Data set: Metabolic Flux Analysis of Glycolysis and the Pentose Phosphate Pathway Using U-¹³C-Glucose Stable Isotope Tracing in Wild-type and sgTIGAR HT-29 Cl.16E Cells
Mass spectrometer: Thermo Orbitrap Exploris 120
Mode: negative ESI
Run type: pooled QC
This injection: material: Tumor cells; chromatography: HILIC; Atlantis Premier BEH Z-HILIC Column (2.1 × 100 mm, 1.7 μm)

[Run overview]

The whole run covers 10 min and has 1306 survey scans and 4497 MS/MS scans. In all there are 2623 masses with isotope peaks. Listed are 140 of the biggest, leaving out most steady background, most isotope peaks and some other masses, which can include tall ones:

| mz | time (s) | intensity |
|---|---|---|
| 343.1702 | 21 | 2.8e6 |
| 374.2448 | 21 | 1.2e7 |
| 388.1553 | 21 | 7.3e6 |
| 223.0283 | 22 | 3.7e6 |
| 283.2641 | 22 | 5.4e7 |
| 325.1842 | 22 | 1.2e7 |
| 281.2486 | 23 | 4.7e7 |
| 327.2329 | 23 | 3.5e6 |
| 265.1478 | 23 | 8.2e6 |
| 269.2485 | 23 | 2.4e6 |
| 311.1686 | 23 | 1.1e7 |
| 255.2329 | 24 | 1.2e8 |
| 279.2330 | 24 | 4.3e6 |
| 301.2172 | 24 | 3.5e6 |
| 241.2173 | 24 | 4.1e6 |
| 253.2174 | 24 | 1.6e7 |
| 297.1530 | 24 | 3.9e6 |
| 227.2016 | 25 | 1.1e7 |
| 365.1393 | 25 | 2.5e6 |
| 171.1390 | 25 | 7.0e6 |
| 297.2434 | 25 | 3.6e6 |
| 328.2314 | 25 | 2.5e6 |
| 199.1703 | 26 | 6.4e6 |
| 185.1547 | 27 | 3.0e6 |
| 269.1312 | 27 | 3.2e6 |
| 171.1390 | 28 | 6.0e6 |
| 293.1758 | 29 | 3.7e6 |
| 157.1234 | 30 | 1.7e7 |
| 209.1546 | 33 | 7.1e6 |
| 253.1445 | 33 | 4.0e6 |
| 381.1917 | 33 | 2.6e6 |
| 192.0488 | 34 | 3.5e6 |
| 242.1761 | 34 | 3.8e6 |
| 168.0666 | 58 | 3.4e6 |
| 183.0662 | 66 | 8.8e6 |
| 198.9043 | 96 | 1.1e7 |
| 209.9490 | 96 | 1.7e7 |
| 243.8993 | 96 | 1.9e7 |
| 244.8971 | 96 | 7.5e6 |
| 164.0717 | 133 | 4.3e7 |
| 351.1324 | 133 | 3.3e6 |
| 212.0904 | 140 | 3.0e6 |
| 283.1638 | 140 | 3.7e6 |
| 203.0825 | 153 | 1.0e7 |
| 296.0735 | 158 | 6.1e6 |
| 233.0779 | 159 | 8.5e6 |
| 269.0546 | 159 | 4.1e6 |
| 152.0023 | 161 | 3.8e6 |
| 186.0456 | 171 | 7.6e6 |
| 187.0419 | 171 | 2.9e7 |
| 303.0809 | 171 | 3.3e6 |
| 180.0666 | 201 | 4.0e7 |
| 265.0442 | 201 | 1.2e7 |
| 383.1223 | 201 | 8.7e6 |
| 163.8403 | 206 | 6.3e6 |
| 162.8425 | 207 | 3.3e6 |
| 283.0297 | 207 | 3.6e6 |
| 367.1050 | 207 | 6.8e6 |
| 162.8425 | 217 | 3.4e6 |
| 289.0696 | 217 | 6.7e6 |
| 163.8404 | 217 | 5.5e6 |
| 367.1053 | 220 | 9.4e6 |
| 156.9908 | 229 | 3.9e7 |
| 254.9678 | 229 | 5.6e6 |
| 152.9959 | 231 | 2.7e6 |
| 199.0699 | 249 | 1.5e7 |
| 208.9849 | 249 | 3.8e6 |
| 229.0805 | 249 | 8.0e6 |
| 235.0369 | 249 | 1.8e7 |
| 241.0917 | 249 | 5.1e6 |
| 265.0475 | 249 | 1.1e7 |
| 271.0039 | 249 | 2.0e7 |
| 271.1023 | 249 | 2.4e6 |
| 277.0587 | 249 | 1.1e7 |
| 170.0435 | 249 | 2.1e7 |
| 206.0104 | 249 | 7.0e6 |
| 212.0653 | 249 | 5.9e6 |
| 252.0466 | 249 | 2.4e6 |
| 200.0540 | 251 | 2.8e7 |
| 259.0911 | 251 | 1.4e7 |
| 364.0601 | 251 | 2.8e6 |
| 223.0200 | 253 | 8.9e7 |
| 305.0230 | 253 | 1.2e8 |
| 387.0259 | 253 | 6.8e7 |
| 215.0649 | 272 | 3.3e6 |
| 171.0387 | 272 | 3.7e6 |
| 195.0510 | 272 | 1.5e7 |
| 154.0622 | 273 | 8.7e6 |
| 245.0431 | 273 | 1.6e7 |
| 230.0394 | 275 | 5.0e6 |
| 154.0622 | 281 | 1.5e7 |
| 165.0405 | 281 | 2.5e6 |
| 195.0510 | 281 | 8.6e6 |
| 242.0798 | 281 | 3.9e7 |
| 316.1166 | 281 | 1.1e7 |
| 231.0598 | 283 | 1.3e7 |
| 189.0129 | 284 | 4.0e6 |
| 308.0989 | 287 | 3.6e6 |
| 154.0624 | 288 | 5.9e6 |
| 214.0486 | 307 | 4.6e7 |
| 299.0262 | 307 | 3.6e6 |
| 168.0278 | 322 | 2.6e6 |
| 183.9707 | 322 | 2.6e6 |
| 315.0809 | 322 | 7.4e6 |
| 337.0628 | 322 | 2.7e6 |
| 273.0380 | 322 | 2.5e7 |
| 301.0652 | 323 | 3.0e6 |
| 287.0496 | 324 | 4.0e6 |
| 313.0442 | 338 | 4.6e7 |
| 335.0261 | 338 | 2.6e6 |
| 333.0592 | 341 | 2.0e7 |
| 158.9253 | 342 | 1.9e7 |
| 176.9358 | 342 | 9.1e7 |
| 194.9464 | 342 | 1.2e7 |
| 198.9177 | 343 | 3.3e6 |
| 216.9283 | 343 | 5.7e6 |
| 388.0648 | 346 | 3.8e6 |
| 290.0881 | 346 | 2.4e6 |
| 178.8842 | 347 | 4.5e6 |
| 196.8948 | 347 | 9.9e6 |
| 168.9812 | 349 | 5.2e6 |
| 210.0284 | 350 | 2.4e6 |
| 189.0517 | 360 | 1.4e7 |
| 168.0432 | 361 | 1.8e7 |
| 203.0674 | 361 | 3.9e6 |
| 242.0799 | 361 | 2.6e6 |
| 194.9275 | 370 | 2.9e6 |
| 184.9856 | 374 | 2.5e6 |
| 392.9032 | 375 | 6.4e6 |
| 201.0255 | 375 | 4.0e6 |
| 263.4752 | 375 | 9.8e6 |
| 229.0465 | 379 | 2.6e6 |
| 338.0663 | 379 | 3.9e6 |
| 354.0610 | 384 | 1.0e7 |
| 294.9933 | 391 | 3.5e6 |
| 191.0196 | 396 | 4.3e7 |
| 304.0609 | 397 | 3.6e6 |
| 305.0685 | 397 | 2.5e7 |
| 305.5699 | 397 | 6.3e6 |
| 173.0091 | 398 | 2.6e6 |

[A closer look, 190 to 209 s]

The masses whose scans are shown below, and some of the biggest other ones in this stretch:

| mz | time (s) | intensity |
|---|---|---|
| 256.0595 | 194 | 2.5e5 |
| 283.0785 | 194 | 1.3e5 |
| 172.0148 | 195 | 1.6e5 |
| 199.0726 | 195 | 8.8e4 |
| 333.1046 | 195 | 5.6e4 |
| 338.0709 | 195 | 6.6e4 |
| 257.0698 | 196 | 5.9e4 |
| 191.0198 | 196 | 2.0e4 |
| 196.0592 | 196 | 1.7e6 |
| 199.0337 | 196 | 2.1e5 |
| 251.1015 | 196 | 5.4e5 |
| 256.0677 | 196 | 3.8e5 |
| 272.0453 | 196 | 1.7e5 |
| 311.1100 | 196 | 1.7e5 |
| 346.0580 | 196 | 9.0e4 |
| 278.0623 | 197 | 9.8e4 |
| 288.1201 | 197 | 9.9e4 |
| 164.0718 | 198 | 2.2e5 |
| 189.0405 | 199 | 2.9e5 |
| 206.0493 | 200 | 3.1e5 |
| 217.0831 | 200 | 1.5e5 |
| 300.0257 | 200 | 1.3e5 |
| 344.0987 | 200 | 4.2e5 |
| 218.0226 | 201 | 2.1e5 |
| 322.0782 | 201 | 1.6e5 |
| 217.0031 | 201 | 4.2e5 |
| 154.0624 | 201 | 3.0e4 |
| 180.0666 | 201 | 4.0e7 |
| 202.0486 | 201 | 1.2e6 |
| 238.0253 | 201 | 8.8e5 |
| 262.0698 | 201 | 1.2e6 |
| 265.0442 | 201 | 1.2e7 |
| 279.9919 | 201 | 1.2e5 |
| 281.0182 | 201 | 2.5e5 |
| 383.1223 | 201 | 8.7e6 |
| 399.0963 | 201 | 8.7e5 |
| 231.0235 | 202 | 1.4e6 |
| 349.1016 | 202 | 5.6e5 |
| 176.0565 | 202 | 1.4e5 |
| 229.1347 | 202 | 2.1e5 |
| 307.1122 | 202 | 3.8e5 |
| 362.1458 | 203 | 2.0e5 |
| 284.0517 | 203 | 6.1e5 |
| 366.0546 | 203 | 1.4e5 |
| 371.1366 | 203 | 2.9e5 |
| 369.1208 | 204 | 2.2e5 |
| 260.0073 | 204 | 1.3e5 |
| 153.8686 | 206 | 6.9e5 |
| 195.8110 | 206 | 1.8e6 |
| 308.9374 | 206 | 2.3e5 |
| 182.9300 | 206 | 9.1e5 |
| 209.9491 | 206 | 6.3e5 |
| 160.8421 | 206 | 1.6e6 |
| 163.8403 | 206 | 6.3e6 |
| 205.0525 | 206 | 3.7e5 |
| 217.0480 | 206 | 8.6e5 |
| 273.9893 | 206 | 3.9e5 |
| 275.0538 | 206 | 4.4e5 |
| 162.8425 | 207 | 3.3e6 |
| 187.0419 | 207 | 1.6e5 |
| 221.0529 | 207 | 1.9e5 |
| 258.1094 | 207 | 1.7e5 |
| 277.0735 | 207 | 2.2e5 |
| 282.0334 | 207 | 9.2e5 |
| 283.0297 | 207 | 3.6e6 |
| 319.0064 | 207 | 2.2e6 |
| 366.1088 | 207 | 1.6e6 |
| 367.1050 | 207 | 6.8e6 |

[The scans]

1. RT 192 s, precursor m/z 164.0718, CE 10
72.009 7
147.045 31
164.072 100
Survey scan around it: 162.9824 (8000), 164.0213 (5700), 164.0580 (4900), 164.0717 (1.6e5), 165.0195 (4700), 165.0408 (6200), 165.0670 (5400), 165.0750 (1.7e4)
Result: C9H11NO2, seen as [M-H]-; assigned to Phenylalanine, NC(Cc1ccccc1)C(=O)O.
Fragment ions:
- m/z 72.009 C2H2NO2- (C7H8 lost)
- m/z 147.045 C9H7O2- (NH3 lost)
- m/z 164.072 C9H10NO2- (precursor)
Candidates for C9H11NO2 [M-H]-, with the chance of each:
- Phenylalanine, NC(Cc1ccccc1)C(=O)O: 0.97
- other: 0.03

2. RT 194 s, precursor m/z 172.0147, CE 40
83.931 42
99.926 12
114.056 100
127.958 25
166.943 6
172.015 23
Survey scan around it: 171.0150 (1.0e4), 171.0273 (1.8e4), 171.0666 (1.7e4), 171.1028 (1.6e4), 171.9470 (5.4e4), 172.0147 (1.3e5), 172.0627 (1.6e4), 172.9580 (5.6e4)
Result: Likely inorganic or metal-containing ion.

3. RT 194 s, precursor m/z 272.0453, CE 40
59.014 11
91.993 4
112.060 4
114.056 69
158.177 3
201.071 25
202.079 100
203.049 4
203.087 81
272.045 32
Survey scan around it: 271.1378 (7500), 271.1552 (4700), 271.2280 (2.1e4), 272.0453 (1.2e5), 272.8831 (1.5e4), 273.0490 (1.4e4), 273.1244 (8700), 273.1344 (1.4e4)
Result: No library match. No confident formula. Low-mass fragments fit 114.056 C5H8NO2-, 59.014 C2H3O2-.

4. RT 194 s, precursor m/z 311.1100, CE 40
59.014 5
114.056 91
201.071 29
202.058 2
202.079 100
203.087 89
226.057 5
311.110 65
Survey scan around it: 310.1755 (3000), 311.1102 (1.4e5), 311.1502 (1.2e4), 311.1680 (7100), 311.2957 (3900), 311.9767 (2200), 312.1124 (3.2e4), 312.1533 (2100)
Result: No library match. No confident formula. Low-mass fragments fit 114.056 C5H8NO2-, 59.014 C2H3O2-.

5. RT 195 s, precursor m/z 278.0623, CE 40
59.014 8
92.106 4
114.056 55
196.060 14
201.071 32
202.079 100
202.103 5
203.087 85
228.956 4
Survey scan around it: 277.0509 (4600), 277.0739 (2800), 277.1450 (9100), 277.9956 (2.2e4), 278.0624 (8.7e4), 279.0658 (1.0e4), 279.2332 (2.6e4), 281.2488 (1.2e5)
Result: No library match. No confident formula. Low-mass fragments fit 59.014 C2H3O2-.

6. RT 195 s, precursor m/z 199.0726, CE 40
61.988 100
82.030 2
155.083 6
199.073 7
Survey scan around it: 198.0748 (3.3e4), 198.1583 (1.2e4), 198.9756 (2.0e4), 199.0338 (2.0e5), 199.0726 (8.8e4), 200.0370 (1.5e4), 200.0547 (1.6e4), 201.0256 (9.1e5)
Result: Ion formula probably C8H11N2O4-. The spectrum may be mixed.
Fragment ions:
- m/z 155.083 C7H11N2O2- (CO2 lost)
- m/z 199.073 C8H11N2O4- (precursor)

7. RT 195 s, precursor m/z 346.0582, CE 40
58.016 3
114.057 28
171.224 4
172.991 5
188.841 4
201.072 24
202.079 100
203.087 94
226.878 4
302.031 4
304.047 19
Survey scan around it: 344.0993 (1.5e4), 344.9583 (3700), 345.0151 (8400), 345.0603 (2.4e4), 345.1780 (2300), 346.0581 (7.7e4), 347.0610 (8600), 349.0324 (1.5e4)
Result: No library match. Tentative formulas, best first: C17H16NO3S2- 0.12. Mass differences fit C2H2O to 304.047. Low-mass fragments fit 114.057 C5H8NO2-.

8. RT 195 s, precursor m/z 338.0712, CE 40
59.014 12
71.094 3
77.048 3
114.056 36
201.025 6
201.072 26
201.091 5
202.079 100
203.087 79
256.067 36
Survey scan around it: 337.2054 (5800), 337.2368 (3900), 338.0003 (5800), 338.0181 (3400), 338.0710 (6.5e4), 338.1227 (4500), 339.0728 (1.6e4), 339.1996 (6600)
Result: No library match. Tentative formulas, best first: C17H18Cl2NO2- 0.08. Low-mass fragments fit 114.056 C5H8NO2-, 59.014 C2H3O2-.

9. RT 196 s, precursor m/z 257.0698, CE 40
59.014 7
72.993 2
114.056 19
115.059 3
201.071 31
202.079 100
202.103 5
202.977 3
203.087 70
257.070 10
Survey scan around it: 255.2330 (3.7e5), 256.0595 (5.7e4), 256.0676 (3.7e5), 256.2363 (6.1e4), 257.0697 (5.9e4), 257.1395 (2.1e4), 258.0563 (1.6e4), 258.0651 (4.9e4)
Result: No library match. No confident formula. Low-mass fragments fit 114.056 C5H8NO2-, 59.014 C2H3O2-.

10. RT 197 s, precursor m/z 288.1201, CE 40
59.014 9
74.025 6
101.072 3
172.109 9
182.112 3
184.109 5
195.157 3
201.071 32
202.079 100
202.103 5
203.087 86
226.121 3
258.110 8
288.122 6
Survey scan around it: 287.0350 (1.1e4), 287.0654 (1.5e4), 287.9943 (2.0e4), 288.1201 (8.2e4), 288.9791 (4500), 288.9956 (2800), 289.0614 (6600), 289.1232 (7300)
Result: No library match. No confident formula. Low-mass fragments fit 172.109 C7H14N3O2-, 74.025 C2H4NO2-, 59.014 C2H3O2-.

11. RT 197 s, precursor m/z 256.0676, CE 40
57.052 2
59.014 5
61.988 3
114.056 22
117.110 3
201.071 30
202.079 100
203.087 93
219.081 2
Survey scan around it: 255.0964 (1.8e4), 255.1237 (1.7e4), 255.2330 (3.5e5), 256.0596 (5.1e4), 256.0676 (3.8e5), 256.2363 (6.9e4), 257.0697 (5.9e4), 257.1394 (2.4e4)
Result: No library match. No confident formula. Low-mass fragments fit 59.014 C2H3O2-.

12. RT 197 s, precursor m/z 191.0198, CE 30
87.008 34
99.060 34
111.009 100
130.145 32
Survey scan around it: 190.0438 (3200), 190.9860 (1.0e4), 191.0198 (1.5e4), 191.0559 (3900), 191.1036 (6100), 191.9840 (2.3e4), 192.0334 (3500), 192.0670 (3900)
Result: Tentatively Citric acid, O=C(O)CC(O)(CC(=O)O)C(=O)O or a related isomer (C6H8O7, [M-H]-). The spectrum may be mixed.
Fragment ions:
- m/z 87.008 C3H3O3-
- m/z 111.009 C5H3O3- (CH4O4 lost)
Candidates for C6H8O7 [M-H]-, with the chance of each:
- Citric acid, O=C(O)CC(O)(CC(=O)O)C(=O)O: 0.48
- 2-(dioxiran-3-ylmethyl)-2-hydroxybutanedioic acid, O=C(O)CC(O)(CC1OO1)C(=O)O: 0.09
- Glucaro-1,4-lactone, O=C1OC(C(O)C(=O)O)C(O)C1O: 0.05
- other: 0.38

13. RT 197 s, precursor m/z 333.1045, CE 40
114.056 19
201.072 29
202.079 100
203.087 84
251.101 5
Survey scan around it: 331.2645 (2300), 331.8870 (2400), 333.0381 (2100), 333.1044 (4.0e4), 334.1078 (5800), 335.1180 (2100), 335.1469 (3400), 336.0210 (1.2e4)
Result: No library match. Tentative formulas, best first: C20H14FN2O2- 0.51. If right, neutral C20H15FN2O2, [M-H]-. Low-mass fragments fit 114.056 C5H8NO2-.

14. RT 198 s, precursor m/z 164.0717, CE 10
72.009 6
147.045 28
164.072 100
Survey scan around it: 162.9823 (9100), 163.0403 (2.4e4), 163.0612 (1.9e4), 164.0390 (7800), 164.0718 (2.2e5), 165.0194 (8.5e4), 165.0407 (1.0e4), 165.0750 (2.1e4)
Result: C9H11NO2, seen as [M-H]-; assigned to Phenylalanine, NC(Cc1ccccc1)C(=O)O.
Fragment ions:
- m/z 72.009 C2H2NO2- (C7H8 lost)
- m/z 147.045 C9H7O2- (NH3 lost)
- m/z 164.072 C9H10NO2- (precursor)
Candidates for C9H11NO2 [M-H]-, with the chance of each:
- Phenylalanine, NC(Cc1ccccc1)C(=O)O: 0.97
- other: 0.03

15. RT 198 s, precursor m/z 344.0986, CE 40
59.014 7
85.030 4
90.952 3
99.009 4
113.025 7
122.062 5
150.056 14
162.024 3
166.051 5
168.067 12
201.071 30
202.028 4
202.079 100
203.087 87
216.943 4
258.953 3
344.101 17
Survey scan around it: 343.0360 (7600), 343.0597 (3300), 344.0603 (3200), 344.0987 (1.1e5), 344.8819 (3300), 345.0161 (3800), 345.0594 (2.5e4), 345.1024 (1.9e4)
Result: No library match. No confident formula. Mass differences fit C6H8O6 to 168.067. Low-mass fragments fit 168.067 C8H10NO3-, 122.062 C7H8NO-, 113.025 C5H5O3-, 59.014 C2H3O2-.

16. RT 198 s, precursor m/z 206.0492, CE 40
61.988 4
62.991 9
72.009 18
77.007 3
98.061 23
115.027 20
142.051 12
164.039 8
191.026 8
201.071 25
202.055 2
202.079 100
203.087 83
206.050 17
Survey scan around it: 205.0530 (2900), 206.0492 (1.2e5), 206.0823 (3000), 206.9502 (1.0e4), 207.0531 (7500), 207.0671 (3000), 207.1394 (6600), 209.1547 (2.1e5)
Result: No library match. No confident formula. Low-mass fragments fit 142.051 C6H8NO3-, 98.061 C5H8NO-, 72.009 C2H2NO2-.

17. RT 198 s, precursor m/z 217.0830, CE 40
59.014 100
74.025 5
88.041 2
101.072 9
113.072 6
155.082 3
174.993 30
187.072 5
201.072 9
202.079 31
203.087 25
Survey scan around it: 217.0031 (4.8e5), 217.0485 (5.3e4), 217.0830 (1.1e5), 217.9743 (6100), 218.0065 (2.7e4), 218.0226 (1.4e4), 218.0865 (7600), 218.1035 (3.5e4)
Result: Likely formula C8H14N2O5 ([M-H]-, ion C8H13N2O5-).
Fragment ions:
- m/z 59.014 C2H3O2-
- m/z 74.025 C2H4NO2-
- m/z 101.072 C4H9N2O-
- m/z 113.072 C5H9N2O-
- m/z 187.072 C7H11N2O4- (CH2O lost)
Candidates for C8H14N2O5 [M-H]-, with the chance of each:
- CC(=O)OCC(NC(=O)C(C)N)C(=O)O (in silico): 0.13
- other: 0.87

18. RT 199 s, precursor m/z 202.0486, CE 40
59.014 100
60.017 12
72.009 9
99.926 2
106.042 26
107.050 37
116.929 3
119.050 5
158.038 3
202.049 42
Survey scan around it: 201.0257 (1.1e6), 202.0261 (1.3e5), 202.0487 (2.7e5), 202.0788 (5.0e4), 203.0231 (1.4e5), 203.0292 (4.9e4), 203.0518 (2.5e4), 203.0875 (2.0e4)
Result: Likely Tyrosine, NC(Cc1ccc(O)cc1)C(=O)O (C9H11NO3, [M+Na-2H]-). This ion alone may not settle the call.
Fragment ions:
- m/z 59.014 C2H3O2- acetate or sugar cross-ring ion
- m/z 72.009 C2H2NO2-
- m/z 106.042 C7H6O-•
- m/z 107.050 C7H7O- (C2H2NNaO2 lost)
- m/z 119.050 C8H7O- (CH2NNaO2 lost)
- m/z 202.049 C9H9NNaO3- (precursor)

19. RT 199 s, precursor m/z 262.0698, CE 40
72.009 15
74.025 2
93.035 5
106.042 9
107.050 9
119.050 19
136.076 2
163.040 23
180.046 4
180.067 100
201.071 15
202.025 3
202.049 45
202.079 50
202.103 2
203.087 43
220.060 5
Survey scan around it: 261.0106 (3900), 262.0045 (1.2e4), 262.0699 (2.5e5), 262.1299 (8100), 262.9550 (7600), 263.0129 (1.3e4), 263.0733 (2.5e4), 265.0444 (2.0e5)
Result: Appears at about the same time as scan 18, and together they fit one molecule, C9H11NO3, as [M+Na-2H]- there and [M-H+CH3COONa]- here. Going by this scan only: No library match. No confident formula. Mass differences fit C2H4O2 to 202.049. Low-mass fragments fit 107.050 C7H7O-, 72.009 C2H2NO2-.

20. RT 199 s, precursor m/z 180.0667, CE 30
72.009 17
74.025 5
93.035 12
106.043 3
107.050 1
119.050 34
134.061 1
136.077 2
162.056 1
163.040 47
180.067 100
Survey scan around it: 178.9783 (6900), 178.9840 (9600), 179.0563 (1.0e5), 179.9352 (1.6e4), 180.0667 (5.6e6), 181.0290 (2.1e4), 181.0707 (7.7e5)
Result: Appears at about the same time as scan 18, and together they fit one molecule, C9H11NO3, as [M+Na-2H]- there and [M-H]- here. Tyrosine, C9H11NO3, [M-H]-, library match (level 2). SMILES OC(=O)C(N)Cc1ccc(O)cc1.
Fragment ions:
- m/z 72.009 C2H2NO2-
- m/z 74.025 C2H4NO2- glycinate
- m/z 93.035 C6H5O- (C3H5NO2 lost)
- m/z 107.050 C7H7O- (C2H3NO2 lost)
- m/z 119.050 C8H7O- (CH3NO2 lost)
- m/z 134.061 C8H8NO- (CH2O2 lost)
- m/z 136.077 C8H10NO- (CO2 lost)
- m/z 162.056 C9H8NO2- (H2O lost)
- m/z 163.040 C9H7O3- (NH3 lost)
- m/z 180.067 C9H10NO3- (precursor)

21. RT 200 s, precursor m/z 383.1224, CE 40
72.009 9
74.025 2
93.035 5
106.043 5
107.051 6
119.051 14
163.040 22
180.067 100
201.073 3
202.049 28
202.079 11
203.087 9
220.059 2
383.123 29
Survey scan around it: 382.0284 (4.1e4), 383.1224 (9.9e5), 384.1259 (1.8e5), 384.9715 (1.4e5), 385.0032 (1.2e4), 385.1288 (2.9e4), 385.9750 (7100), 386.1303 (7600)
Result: Elutes with scan 18, and the two masses fit one molecule, C9H11NO3, as [M+Na-2H]- there and [2M+Na-2H]- here. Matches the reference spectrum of Tyrosine. Formula C9H11NO3, ion [2M+Na-2H]-, structure NC(Cc1ccc(O)cc1)C(=O)O.
Fragment ions:
- m/z 72.009 C2H2NO2-
- m/z 93.035 C6H5O-
- m/z 119.051 C8H7O-
- m/z 163.040 C9H7O3-
- m/z 180.067 C9H10NO3-
- m/z 202.049 C9H9NNaO3-
- m/z 383.123 C18H20N2NaO6- (precursor)

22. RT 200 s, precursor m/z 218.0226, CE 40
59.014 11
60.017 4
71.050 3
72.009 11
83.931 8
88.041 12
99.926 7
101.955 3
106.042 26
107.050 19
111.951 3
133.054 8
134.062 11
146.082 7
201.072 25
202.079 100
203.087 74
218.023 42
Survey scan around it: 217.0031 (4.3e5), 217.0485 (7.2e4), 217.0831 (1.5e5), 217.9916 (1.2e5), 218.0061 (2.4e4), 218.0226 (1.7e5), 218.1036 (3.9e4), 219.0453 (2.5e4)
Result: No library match. No confident formula. Low-mass fragments fit 107.050 C7H7O-, 88.041 C3H6NO2-, 72.009 C2H2NO2-, 59.014 C2H3O2-. The spectrum may be mixed.

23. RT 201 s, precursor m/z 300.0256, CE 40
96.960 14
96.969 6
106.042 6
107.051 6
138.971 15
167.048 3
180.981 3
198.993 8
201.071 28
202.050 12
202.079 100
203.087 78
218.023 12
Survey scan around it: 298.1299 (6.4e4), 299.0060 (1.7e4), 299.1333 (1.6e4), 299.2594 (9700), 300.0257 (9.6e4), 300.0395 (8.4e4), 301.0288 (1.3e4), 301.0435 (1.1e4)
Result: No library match. Tentative formulas, best first: C16H11ClNOS- 0.94. If right, neutral C16H12ClNOS, [M-H]-.

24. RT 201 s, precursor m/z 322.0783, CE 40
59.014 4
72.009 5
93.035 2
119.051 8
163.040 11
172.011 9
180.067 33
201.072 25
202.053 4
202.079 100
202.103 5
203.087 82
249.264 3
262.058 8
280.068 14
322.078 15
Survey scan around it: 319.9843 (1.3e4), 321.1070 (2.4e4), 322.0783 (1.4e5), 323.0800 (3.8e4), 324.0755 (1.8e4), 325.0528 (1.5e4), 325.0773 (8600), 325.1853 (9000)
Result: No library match. No confident formula. Mass differences fit C2H2O to 280.068. Low-mass fragments fit 72.009 C2H2NO2-.

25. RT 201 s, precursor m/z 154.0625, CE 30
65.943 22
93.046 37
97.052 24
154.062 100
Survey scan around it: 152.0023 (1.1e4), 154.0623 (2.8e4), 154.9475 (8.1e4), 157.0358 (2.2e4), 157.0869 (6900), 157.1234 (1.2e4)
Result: Ion formula probably C6H8N3O2-.

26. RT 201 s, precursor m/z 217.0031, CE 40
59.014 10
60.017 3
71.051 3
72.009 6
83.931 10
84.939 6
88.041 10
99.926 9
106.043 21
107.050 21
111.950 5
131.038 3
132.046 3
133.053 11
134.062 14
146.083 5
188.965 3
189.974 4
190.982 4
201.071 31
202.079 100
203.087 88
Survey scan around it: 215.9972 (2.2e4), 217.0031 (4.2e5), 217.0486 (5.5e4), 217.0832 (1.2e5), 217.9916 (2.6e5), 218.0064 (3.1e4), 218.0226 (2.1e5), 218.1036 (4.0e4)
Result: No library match. No confident formula. Low-mass fragments fit 72.009 C2H2NO2-, 59.014 C2H3O2-.

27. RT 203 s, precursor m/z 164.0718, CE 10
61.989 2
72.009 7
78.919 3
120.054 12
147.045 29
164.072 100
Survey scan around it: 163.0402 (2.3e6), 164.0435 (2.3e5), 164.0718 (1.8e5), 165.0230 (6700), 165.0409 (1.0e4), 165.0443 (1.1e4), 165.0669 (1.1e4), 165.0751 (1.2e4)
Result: Likely formula C9H11NO2 ([M-H]-, ion C9H10NO2-).
Fragment ions:
- m/z 72.009 C2H2NO2- (C7H8 lost)
- m/z 147.045 C9H7O2- (NH3 lost)
- m/z 164.072 C9H10NO2- (precursor)
Candidates for C9H11NO2 [M-H]-, with the chance of each:
- Phenylalanine, NC(Cc1ccccc1)C(=O)O: 0.41
- other: 0.59

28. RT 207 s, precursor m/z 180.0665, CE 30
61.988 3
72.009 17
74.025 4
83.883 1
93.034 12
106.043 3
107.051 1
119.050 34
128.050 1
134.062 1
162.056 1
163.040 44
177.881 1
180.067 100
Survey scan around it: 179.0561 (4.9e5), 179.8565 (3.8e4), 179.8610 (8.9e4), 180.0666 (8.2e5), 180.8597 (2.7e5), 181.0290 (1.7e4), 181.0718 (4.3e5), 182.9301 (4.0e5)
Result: Appears at about the same time as scan 18, and together they fit one molecule, C9H11NO3, as [M+Na-2H]- there and [M-H]- here. Neutral formula C9H11NO3 ([M-H]-); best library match Tyrosine, SMILES c1cc(O)ccc1CC(N)C(=O)O.
Fragment ions:
- m/z 72.009 C2H2NO2-
- m/z 74.025 C2H4NO2- glycinate
- m/z 93.034 C6H5O- (C3H5NO2 lost)
- m/z 107.051 C7H7O- (C2H3NO2 lost)
- m/z 119.050 C8H7O- (CH3NO2 lost)
- m/z 134.062 C8H8NO- (CH2O2 lost)
- m/z 162.056 C9H8NO2- (H2O lost)
- m/z 163.040 C9H7O3- (NH3 lost)
- m/z 180.067 C9H10NO3- (precursor)

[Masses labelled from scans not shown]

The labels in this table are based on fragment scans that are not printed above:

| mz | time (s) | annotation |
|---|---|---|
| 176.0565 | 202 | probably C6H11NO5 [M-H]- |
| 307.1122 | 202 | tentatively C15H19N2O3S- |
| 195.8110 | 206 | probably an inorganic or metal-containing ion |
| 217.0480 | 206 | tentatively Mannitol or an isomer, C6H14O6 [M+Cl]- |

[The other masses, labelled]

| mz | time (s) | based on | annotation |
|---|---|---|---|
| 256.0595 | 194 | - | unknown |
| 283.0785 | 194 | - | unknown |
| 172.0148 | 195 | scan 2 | probably an inorganic or metal-containing ion |
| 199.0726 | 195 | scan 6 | tentatively C8H11N2O4- (the spectrum may be mixed) |
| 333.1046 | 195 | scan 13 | unknown |
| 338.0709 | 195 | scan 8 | unknown |
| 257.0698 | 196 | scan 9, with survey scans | probably an isotope peak of 256.0677 |
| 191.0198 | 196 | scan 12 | tentatively Citric acid or an isomer, C6H8O7 [M-H]- (the spectrum may be mixed) |
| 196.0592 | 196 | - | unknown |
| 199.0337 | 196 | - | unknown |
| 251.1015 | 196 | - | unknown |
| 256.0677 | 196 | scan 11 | unknown |
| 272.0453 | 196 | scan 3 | unknown |
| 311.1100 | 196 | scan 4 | unknown |
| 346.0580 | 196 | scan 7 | unknown |
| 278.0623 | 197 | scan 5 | unknown |
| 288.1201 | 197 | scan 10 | unknown |
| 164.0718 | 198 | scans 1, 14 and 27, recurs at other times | Phenylalanine, C9H11NO2 [M-H]- (perhaps background, or a peak's tail) |
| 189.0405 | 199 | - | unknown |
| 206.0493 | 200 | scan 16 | unknown |
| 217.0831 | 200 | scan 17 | probably C8H14N2O5 [M-H]- |
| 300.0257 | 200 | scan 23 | unknown |
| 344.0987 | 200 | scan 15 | unknown |
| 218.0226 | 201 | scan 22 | unknown |
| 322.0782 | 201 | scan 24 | unknown |
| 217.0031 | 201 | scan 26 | unknown |
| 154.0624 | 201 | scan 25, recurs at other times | tentatively C6H8N3O2- (perhaps background, or a peak's tail) |
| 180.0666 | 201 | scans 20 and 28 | putatively Tyrosine, C9H11NO3 [M-H]- |
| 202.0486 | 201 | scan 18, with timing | probably [M+Na-2H]- of the molecule that gives 180.0666 (putatively Tyrosine) |
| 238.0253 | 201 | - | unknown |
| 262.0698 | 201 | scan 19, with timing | probably [M-H+CH3COONa]- of the molecule that gives 180.0666 (putatively Tyrosine) |
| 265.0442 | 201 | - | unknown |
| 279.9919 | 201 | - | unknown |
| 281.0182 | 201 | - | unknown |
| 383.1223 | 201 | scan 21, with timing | probably [2M+Na-2H]- of the molecule that gives 180.0666 (putatively Tyrosine) |
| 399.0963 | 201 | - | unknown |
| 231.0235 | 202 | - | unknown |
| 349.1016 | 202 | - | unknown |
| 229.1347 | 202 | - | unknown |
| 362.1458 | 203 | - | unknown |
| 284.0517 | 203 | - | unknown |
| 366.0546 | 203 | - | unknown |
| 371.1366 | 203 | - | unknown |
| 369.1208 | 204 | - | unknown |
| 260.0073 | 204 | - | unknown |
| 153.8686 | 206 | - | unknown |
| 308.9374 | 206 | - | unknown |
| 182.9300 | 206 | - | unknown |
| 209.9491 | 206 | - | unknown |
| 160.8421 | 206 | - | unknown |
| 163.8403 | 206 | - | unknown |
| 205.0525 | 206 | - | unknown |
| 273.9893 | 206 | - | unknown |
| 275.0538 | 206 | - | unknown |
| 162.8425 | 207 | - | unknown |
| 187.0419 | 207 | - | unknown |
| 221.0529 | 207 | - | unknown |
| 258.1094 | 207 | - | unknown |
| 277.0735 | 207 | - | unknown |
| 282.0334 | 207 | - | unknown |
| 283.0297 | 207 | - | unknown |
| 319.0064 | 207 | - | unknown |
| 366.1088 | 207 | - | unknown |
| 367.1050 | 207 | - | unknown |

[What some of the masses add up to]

- At 201 s, 4 masses probably come from one molecule, putatively Tyrosine (C9H11NO3): 180.0666 [M-H]-, 202.0486 [M+Na-2H]-, 262.0698 [M-H+CH3COONa]- and 383.1223 [2M+Na-2H]-.